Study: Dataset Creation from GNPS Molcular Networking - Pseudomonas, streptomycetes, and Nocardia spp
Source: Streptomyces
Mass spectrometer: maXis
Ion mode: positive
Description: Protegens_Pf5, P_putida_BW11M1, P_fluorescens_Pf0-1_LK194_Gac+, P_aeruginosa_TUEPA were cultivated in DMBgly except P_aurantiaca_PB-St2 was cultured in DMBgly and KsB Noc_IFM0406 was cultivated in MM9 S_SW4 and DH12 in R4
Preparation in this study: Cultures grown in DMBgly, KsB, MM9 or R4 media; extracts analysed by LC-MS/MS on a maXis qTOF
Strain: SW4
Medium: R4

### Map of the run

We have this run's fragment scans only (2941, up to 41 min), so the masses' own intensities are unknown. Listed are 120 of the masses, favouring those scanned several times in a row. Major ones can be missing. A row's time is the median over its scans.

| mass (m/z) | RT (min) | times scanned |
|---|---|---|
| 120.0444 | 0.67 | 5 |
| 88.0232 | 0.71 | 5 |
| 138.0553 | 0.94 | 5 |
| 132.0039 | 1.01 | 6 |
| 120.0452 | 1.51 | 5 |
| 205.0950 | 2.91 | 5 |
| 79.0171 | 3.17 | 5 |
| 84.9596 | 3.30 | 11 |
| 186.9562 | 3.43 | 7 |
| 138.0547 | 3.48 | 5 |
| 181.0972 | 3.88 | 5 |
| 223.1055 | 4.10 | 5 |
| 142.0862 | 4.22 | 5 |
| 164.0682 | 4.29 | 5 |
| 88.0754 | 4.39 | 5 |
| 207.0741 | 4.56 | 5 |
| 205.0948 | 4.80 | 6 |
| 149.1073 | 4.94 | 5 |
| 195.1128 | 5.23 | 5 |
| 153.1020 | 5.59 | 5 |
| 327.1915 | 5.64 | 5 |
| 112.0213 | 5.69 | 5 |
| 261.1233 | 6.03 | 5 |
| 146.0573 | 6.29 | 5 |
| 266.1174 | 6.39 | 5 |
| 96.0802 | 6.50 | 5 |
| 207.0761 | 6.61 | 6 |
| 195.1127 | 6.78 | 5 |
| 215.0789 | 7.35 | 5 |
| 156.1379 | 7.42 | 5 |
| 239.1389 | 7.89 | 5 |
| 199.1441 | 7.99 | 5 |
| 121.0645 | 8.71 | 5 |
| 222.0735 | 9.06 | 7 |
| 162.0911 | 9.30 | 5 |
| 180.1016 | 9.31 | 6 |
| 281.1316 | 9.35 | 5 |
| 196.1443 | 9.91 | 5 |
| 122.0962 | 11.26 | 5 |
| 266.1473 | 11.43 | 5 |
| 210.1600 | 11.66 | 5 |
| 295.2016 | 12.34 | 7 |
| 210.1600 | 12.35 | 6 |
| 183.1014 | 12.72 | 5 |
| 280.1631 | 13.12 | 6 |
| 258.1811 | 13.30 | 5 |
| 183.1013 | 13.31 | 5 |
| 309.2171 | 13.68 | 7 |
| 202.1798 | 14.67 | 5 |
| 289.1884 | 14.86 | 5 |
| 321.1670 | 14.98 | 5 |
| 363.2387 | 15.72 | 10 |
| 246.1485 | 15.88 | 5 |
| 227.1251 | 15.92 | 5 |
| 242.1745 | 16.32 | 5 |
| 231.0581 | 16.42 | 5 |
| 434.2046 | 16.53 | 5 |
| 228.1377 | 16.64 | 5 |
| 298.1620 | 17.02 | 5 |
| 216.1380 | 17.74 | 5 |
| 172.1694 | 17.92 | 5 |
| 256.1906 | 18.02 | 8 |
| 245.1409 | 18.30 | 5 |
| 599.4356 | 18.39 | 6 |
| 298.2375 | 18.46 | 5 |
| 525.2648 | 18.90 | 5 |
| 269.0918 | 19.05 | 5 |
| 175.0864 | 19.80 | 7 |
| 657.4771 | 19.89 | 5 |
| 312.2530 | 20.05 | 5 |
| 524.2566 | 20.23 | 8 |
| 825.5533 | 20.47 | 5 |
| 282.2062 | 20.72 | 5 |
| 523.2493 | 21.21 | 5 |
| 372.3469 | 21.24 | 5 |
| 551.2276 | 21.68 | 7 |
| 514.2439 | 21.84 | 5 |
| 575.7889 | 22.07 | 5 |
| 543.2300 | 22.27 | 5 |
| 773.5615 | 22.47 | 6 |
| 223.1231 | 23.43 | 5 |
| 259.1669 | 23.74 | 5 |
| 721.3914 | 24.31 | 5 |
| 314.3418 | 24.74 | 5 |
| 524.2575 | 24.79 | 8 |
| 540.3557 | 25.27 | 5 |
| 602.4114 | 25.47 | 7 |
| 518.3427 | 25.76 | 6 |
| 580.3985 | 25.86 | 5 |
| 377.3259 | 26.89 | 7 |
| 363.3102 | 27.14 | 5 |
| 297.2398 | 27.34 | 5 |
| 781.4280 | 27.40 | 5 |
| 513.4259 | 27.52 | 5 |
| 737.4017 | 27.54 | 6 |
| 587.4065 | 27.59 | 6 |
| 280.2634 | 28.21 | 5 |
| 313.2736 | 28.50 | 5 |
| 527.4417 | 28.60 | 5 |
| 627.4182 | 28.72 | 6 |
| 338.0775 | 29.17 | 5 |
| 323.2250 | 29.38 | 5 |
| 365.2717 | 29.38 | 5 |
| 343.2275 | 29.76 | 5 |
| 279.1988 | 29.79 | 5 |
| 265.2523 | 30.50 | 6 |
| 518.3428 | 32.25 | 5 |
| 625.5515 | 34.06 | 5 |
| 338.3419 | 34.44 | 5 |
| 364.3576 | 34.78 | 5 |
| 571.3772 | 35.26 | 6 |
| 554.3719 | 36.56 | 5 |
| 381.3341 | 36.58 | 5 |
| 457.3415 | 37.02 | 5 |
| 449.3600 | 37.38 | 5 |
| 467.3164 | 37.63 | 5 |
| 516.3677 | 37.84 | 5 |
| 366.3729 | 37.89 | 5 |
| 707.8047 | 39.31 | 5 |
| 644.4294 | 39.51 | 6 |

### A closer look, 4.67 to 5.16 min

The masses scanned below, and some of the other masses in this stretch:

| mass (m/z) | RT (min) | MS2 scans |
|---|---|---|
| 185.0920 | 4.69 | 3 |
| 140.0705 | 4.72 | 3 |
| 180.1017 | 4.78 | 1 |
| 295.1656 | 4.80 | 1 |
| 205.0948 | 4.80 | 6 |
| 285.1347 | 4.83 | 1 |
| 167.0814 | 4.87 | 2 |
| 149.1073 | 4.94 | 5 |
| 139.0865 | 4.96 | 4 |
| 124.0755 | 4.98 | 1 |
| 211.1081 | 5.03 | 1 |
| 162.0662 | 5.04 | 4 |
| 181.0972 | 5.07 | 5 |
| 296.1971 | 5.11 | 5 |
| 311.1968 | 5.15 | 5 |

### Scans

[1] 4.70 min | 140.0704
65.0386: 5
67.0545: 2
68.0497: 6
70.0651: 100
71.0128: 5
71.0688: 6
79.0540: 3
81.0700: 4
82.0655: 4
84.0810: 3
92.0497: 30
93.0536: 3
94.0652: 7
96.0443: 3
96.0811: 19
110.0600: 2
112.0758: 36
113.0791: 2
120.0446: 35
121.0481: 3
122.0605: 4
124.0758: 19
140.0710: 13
Likely formula C7H9NO2 ([M+H]+, ion C7H10NO2+).
Peak formulas, by exact mass:
- 140.0710 C7H10NO2+ (precursor)
- 112.0758 C6H10NO+
- 96.0811 C6H10N+
- 94.0652 C6H8N+
- 92.0497 C6H6N+
- 71.0128 C3H3O2+
- 70.0651 C4H8N+
- 68.0497 C4H6N+
- 65.0386 C5H5+

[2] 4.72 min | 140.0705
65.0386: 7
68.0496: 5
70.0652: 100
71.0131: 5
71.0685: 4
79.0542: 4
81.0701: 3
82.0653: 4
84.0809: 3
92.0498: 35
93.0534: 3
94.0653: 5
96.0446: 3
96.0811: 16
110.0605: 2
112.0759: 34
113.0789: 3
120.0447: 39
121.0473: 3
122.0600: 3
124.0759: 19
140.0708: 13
Likely formula C7H9NO2 ([M+H]+, ion C7H10NO2+).
Peak formulas, by exact mass:
- 140.0708 C7H10NO2+ (precursor)
- 112.0759 C6H10NO+
- 96.0811 C6H10N+
- 94.0653 C6H8N+
- 92.0498 C6H6N+
- 71.0131 C3H3O2+
- 70.0652 C4H8N+
- 68.0496 C4H6N+
- 65.0386 C5H5+

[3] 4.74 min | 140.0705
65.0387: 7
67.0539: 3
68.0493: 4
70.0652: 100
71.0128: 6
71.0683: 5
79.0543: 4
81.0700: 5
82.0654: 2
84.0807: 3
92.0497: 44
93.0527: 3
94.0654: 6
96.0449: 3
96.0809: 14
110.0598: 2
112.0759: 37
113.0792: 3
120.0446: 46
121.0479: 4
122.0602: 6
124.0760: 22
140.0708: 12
The ion is C7H10NO2+.
Peak formulas, by exact mass:
- 140.0708 C7H10NO2+ (precursor)
- 122.0602 C7H8NO+
- 112.0759 C6H10NO+
- 96.0809 C6H10N+
- 94.0654 C6H8N+
- 92.0497 C6H6N+
- 81.0700 C6H9+
- 79.0543 C6H7+
- 71.0128 C3H3O2+
- 70.0652 C4H8N+
- 68.0493 C4H6N+
- 65.0387 C5H5+

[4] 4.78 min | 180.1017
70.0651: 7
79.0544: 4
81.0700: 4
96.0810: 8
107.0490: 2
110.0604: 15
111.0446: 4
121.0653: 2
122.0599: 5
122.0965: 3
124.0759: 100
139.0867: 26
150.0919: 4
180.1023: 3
Likely formula C10H13NO2 ([M+H]+, ion C10H14NO2+).
Peak formulas, by exact mass:
- 180.1023 C10H14NO2+ (precursor)
- 124.0759 C7H10NO+
- 122.0599 C7H8NO+
- 110.0604 C6H8NO+
- 96.0810 C6H10N+
- 81.0700 C6H9+
- 79.0544 C6H7+
- 70.0651 C4H8N+

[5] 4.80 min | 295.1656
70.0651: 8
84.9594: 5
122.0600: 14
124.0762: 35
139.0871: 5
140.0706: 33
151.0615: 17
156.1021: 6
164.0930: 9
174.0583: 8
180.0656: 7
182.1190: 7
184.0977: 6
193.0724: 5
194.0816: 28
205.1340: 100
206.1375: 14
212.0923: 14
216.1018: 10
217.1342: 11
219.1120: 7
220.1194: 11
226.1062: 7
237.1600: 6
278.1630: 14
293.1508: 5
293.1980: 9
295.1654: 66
Formula candidates: C15H23N2O4+ 0.59. The first would be C15H22N2O4 as [M+H]+. Under C15H23N2O4+: peaks explained: 237.1600 C13H21N2O2+, 217.1342 C13H17N2O+, 216.1018 C13H14NO2+, 212.0923 C10H14NO4+, 205.1340 C12H17N2O+, 194.0816 C10H12NO3+, 184.0977 C9H14NO3+, 180.0656 C9H10NO3+, 164.0930 C6H14NO4+, 156.1021 C8H14NO2+, 140.0706 C7H10NO2+, 139.0871 C7H11N2O+, 124.0762 C7H10NO+, 122.0600 C7H8NO+, 70.0651 C4H8N+. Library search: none.

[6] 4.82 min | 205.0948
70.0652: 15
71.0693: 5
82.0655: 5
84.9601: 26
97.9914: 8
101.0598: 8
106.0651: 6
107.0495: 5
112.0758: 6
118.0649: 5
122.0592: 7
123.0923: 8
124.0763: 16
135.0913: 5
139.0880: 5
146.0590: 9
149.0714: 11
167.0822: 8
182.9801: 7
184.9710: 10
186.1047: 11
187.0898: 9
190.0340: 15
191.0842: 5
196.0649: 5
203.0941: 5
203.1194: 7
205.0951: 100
Fragments with one fitting formula: 167.0822 C8H11N2O2+, 135.0913 C8H11N2+, 124.0763 C7H10NO+, 123.0923 C7H11N2+, 112.0758 C6H10NO+, 107.0495 C7H7O+, 106.0651 C7H8N+, 101.0598 C5H9O2+, 82.0655 C5H8N+, 70.0652 C4H8N+. Commonly read as 70.0652 (proline immonium), though other structures fit. Formula: undetermined. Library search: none.

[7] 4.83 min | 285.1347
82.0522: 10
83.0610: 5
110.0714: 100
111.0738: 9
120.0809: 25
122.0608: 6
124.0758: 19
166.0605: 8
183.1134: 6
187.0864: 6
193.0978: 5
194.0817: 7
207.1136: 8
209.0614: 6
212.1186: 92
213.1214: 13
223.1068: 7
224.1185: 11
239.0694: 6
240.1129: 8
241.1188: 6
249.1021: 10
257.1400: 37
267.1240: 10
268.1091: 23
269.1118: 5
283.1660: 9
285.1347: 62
The ion is C15H17N4O2+. Likely class: Carboxylic acids and derivatives.
Structure candidates, most likely first:
- CYCLO(-HIS-PHE), O=C1NC(Cc2cnc[nH]2)C(=O)NC1Cc1ccccc1 as [M+H]+ (0.49)
- Phe-his, NC(Cc1ccccc1)C(=O)NC(Cc1cnc[nH]1)C(=O)O as [M+H-H2O]+ (0.14)
- not listed (0.37)
Peak formulas, by exact mass:
- 268.1091 C15H14N3O2+
- 267.1240 C15H15N4O+
- 257.1400 C14H17N4O+
- 240.1129 C14H14N3O+
- 224.1185 C14H14N3+
- 212.1186 C13H14N3+
- 207.1136 C11H15N2O2+
- 193.0978 C10H13N2O2+
- 187.0864 C11H11N2O+
- 166.0605 C7H8N3O2+
- 124.0758 C7H10NO+
- 122.0608 C7H8NO+
- 120.0809 C8H10N+
- 110.0714 C5H8N3+
- 83.0610 C4H7N2+

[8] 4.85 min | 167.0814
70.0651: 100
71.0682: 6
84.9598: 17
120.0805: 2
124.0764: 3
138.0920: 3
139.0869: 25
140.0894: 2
Likely formula C8H10N2O2 ([M+H]+, ion C8H11N2O2+).
Structure candidates for C8H10N2O2 [M+H]+, most likely first:
- C=C1NC(=O)C2CCCN2C1=O (0.18)
- not listed (0.82)
Peak formulas, by exact mass:
- 139.0869 C7H11N2O+
- 70.0651 C4H8N+

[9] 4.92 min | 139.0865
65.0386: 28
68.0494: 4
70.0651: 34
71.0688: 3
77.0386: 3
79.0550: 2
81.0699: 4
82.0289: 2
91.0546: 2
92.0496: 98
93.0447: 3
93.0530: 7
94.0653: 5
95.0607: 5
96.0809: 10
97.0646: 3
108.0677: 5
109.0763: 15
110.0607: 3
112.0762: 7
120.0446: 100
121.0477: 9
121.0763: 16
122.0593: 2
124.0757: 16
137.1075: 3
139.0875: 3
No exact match. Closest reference: 4-Aminobenzamide, NC(=O)c1ccc(N)cc1 ([M+H]+ 137.0709), shifted by +2.0157 (+H2). (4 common, 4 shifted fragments) Formula C7H10N2O, [M+H]+. Treat the relationship as a lead only.
Peak formulas, by exact mass:
- 139.0875 C7H11N2O+ (precursor)
- 122.0593 C7H8NO+
- 121.0763 C7H9N2+
- 112.0762 C6H10NO+
- 110.0607 C6H8NO+
- 97.0646 C6H9O+
- 96.0809 C6H10N+
- 94.0653 C6H8N+
- 92.0496 C6H6N+
- 79.0550 C6H7+
- 77.0386 C6H5+
- 70.0651 C4H8N+
- 68.0494 C4H6N+
- 65.0386 C5H5+

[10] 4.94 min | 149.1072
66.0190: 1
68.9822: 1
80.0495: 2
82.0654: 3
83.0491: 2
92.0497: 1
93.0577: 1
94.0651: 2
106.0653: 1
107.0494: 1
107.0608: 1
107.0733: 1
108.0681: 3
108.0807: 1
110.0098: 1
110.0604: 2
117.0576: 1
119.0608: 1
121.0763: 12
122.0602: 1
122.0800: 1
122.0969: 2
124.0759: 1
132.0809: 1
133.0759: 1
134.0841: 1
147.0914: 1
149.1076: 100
Likely formula C9H12N2 ([M+H]+, ion C9H13N2+).
Peak formulas, by exact mass:
- 149.1076 C9H13N2+ (precursor)
- 134.0841 C8H10N2+•
- 133.0759 C8H9N2+
- 132.0809 C9H10N+
- 122.0969 C8H12N+
- 121.0763 C7H9N2+
- 119.0608 C7H7N2+
- 108.0807 C7H10N+
- 108.0681 C6H8N2+•
- 107.0608 C6H7N2+
- 106.0653 C7H8N+
- 94.0651 C6H8N+
- 92.0497 C6H6N+
- 82.0654 C5H8N+
- 80.0495 C5H6N+

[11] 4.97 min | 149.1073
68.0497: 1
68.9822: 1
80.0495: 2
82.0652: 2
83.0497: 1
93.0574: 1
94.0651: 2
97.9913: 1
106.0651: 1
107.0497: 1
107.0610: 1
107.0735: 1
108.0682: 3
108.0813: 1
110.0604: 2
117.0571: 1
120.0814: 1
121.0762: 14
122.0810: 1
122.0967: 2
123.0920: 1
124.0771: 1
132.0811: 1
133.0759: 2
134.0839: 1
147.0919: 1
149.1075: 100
Likely formula C9H12N2 ([M+H]+, ion C9H13N2+).
Peak formulas, by exact mass:
- 149.1075 C9H13N2+ (precursor)
- 133.0759 C8H9N2+
- 132.0811 C9H10N+
- 123.0920 C7H11N2+
- 122.0967 C8H12N+
- 121.0762 C7H9N2+
- 108.0813 C7H10N+
- 108.0682 C6H8N2+•
- 107.0610 C6H7N2+
- 106.0651 C7H8N+
- 94.0651 C6H8N+
- 82.0652 C5H8N+
- 80.0495 C5H6N+

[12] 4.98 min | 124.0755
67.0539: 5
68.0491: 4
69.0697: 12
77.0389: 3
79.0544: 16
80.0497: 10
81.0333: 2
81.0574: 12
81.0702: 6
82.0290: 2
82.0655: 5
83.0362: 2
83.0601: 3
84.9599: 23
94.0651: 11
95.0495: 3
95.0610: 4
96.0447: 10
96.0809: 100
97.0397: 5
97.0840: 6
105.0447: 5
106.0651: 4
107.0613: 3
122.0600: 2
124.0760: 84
Likely formula C7H9NO ([M+H]+, ion C7H10NO+).
Peak formulas, by exact mass:
- 124.0760 C7H10NO+ (precursor)
- 106.0651 C7H8N+
- 96.0809 C6H10N+
- 96.0447 C5H6NO+
- 94.0651 C6H8N+
- 82.0655 C5H8N+
- 81.0702 C6H9+
- 80.0497 C5H6N+
- 79.0544 C6H7+
- 69.0697 C5H9+
- 68.0491 C4H6N+
- 67.0539 C5H7+

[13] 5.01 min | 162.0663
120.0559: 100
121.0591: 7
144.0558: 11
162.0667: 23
Likely formula C8H7N3O ([M+H]+, ion C8H8N3O+).
Structure candidates for C8H7N3O [M+H]+, most likely first:
- 4-Acetylimidazo[4,5-c]pyridine, CC(=O)c1nccc2nc[nH]c12 (0.13)
- 1-(7H-pyrrolo[2,3-d]pyrimidin-2-yl)ethanone, CC(=O)c1ncc2cc[nH]c2n1 (0.06)
- not listed (0.81)
Peak formulas, by exact mass:
- 162.0667 C8H8N3O+ (precursor)
- 144.0558 C8H6N3+
- 120.0559 C6H6N3+

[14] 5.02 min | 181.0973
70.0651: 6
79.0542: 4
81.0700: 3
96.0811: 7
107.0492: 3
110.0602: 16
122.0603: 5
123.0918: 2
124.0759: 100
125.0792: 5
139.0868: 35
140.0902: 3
The ion is C9H13N2O2+.
Peak formulas, by exact mass:
- 139.0868 C7H11N2O+
- 124.0759 C7H10NO+
- 122.0603 C7H8NO+
- 110.0602 C6H8NO+
- 96.0811 C6H10N+
- 79.0542 C6H7+
- 70.0651 C4H8N+

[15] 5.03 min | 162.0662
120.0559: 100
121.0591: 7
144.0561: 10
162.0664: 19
Likely formula C8H7N3O ([M+H]+, ion C8H8N3O+).
Structure candidates for C8H7N3O [M+H]+, most likely first:
- 4-Acetylimidazo[4,5-c]pyridine, CC(=O)c1nccc2nc[nH]c12 (0.13)
- 1-(7H-pyrrolo[2,3-d]pyrimidin-2-yl)ethanone, CC(=O)c1ncc2cc[nH]c2n1 (0.06)
- not listed (0.81)
Peak formulas, by exact mass:
- 162.0664 C8H8N3O+ (precursor)
- 144.0561 C8H6N3+
- 120.0559 C6H6N3+

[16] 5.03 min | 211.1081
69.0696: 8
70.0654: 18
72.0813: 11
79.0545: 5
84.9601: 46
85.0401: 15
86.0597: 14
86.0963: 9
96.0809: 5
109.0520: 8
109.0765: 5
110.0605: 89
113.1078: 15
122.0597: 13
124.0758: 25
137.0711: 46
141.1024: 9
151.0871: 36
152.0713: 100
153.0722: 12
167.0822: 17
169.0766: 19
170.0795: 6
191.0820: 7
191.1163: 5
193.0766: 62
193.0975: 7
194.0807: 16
Tentatively Diacetamate, CC(=O)Nc1ccc(OC(C)=O)cc1 (C10H11NO3, [M+NH4]+).
Structure candidates for C10H11NO3 [M+NH4]+, most likely first:
- Diacetamate, CC(=O)Nc1ccc(OC(C)=O)cc1 (0.58)
- not listed (0.42)
Peak formulas, by exact mass:
- 193.0975 C10H13N2O2+
- 167.0822 C8H11N2O2+
- 152.0713 C8H10NO2+
- 151.0871 C8H11N2O+
- 141.1024 C7H13N2O+
- 137.0711 C7H9N2O+
- 124.0758 C7H10NO+
- 122.0597 C7H8NO+
- 113.1078 C6H13N2+
- 110.0605 C6H8NO+
- 109.0765 C6H9N2+
- 96.0809 C6H10N+
- 86.0963 C5H12N+
- 86.0597 C4H8NO+
- 85.0401 C3H5N2O+
- 79.0545 C6H7+
- 72.0813 C4H10N+
- 70.0654 C4H8N+
- 69.0696 C5H9+

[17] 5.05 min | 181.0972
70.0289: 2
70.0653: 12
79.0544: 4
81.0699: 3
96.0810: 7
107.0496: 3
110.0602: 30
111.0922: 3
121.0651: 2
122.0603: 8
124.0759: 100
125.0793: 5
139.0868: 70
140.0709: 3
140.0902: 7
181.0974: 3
The ion is C9H13N2O2+.
Peak formulas, by exact mass:
- 181.0974 C9H13N2O2+ (precursor)
- 139.0868 C7H11N2O+
- 124.0759 C7H10NO+
- 122.0603 C7H8NO+
- 110.0602 C6H8NO+
- 96.0810 C6H10N+
- 79.0544 C6H7+
- 70.0653 C4H8N+

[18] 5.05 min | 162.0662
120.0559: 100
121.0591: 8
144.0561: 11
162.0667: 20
Likely formula C8H7N3O ([M+H]+, ion C8H8N3O+).
Structure candidates for C8H7N3O [M+H]+, most likely first:
- 4-Acetylimidazo[4,5-c]pyridine, CC(=O)c1nccc2nc[nH]c12 (0.13)
- 1-(7H-pyrrolo[2,3-d]pyrimidin-2-yl)ethanone, CC(=O)c1ncc2cc[nH]c2n1 (0.06)
- not listed (0.81)
Peak formulas, by exact mass:
- 162.0667 C8H8N3O+ (precursor)
- 144.0561 C8H6N3+
- 120.0559 C6H6N3+

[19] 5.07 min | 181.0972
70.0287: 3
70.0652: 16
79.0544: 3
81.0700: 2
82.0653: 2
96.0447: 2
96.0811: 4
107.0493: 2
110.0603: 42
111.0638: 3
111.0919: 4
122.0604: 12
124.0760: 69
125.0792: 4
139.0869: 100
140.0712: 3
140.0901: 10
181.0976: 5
The ion is C9H13N2O2+.
Peak formulas, by exact mass:
- 181.0976 C9H13N2O2+ (precursor)
- 139.0869 C7H11N2O+
- 124.0760 C7H10NO+
- 122.0604 C7H8NO+
- 110.0603 C6H8NO+
- 96.0811 C6H10N+
- 70.0652 C4H8N+

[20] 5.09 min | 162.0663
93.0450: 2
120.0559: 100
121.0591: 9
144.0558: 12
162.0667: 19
Likely formula C8H7N3O ([M+H]+, ion C8H8N3O+).
Structure candidates for C8H7N3O [M+H]+, most likely first:
- 4-Acetylimidazo[4,5-c]pyridine, CC(=O)c1nccc2nc[nH]c12 (0.13)
- 1-(7H-pyrrolo[2,3-d]pyrimidin-2-yl)ethanone, CC(=O)c1ncc2cc[nH]c2n1 (0.06)
- not listed (0.81)
Peak formulas, by exact mass:
- 162.0667 C8H8N3O+ (precursor)
- 144.0558 C8H6N3+
- 120.0559 C6H6N3+

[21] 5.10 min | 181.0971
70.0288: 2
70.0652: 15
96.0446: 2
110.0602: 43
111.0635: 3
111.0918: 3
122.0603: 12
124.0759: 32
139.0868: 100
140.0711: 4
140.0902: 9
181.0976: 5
The ion is C9H13N2O2+.
Peak formulas, by exact mass:
- 181.0976 C9H13N2O2+ (precursor)
- 139.0868 C7H11N2O+
- 124.0759 C7H10NO+
- 122.0603 C7H8NO+
- 110.0602 C6H8NO+
- 70.0652 C4H8N+

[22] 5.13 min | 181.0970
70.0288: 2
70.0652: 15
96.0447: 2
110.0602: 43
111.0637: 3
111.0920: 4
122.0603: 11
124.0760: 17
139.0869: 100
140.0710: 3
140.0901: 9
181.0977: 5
The ion is C9H13N2O2+.
Peak formulas, by exact mass:
- 181.0977 C9H13N2O2+ (precursor)
- 139.0869 C7H11N2O+
- 124.0760 C7H10NO+
- 122.0603 C7H8NO+
- 110.0602 C6H8NO+
- 70.0652 C4H8N+

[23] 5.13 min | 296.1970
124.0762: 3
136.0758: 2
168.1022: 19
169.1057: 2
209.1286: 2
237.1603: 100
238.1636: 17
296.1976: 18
Formula candidates: C15H26N3O3+ 0.54. The first would be C15H25N3O3 as [M+H]+. Under C15H26N3O3+: peaks explained: 237.1603 C13H21N2O2+, 168.1022 C9H14NO2+. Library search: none.

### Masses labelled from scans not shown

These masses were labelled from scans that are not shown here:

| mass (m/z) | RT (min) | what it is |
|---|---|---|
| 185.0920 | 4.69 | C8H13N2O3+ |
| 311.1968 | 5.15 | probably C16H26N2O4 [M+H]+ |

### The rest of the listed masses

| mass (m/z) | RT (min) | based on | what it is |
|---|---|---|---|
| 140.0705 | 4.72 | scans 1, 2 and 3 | probably C7H9NO2 [M+H]+ |
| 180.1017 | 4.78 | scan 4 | probably C10H13NO2 [M+H]+ |
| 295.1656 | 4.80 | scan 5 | unknown |
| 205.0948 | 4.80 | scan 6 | unknown |
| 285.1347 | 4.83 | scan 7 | C15H17N4O2+ |
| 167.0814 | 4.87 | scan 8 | probably C8H10N2O2 [M+H]+ |
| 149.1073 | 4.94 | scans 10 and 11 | probably C9H12N2 [M+H]+ |
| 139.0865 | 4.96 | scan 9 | probably C7H10N2O [M+H]+ |
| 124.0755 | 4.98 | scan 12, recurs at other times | probably C7H9NO [M+H]+ (perhaps background, or a peak's tail) |
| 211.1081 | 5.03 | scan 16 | tentatively Diacetamate, C10H11NO3 [M+NH4]+ |
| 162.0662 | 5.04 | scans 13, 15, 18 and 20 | probably C8H7N3O [M+H]+ |
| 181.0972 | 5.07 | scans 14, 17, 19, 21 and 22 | C9H13N2O2+ |
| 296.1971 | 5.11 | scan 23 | unknown |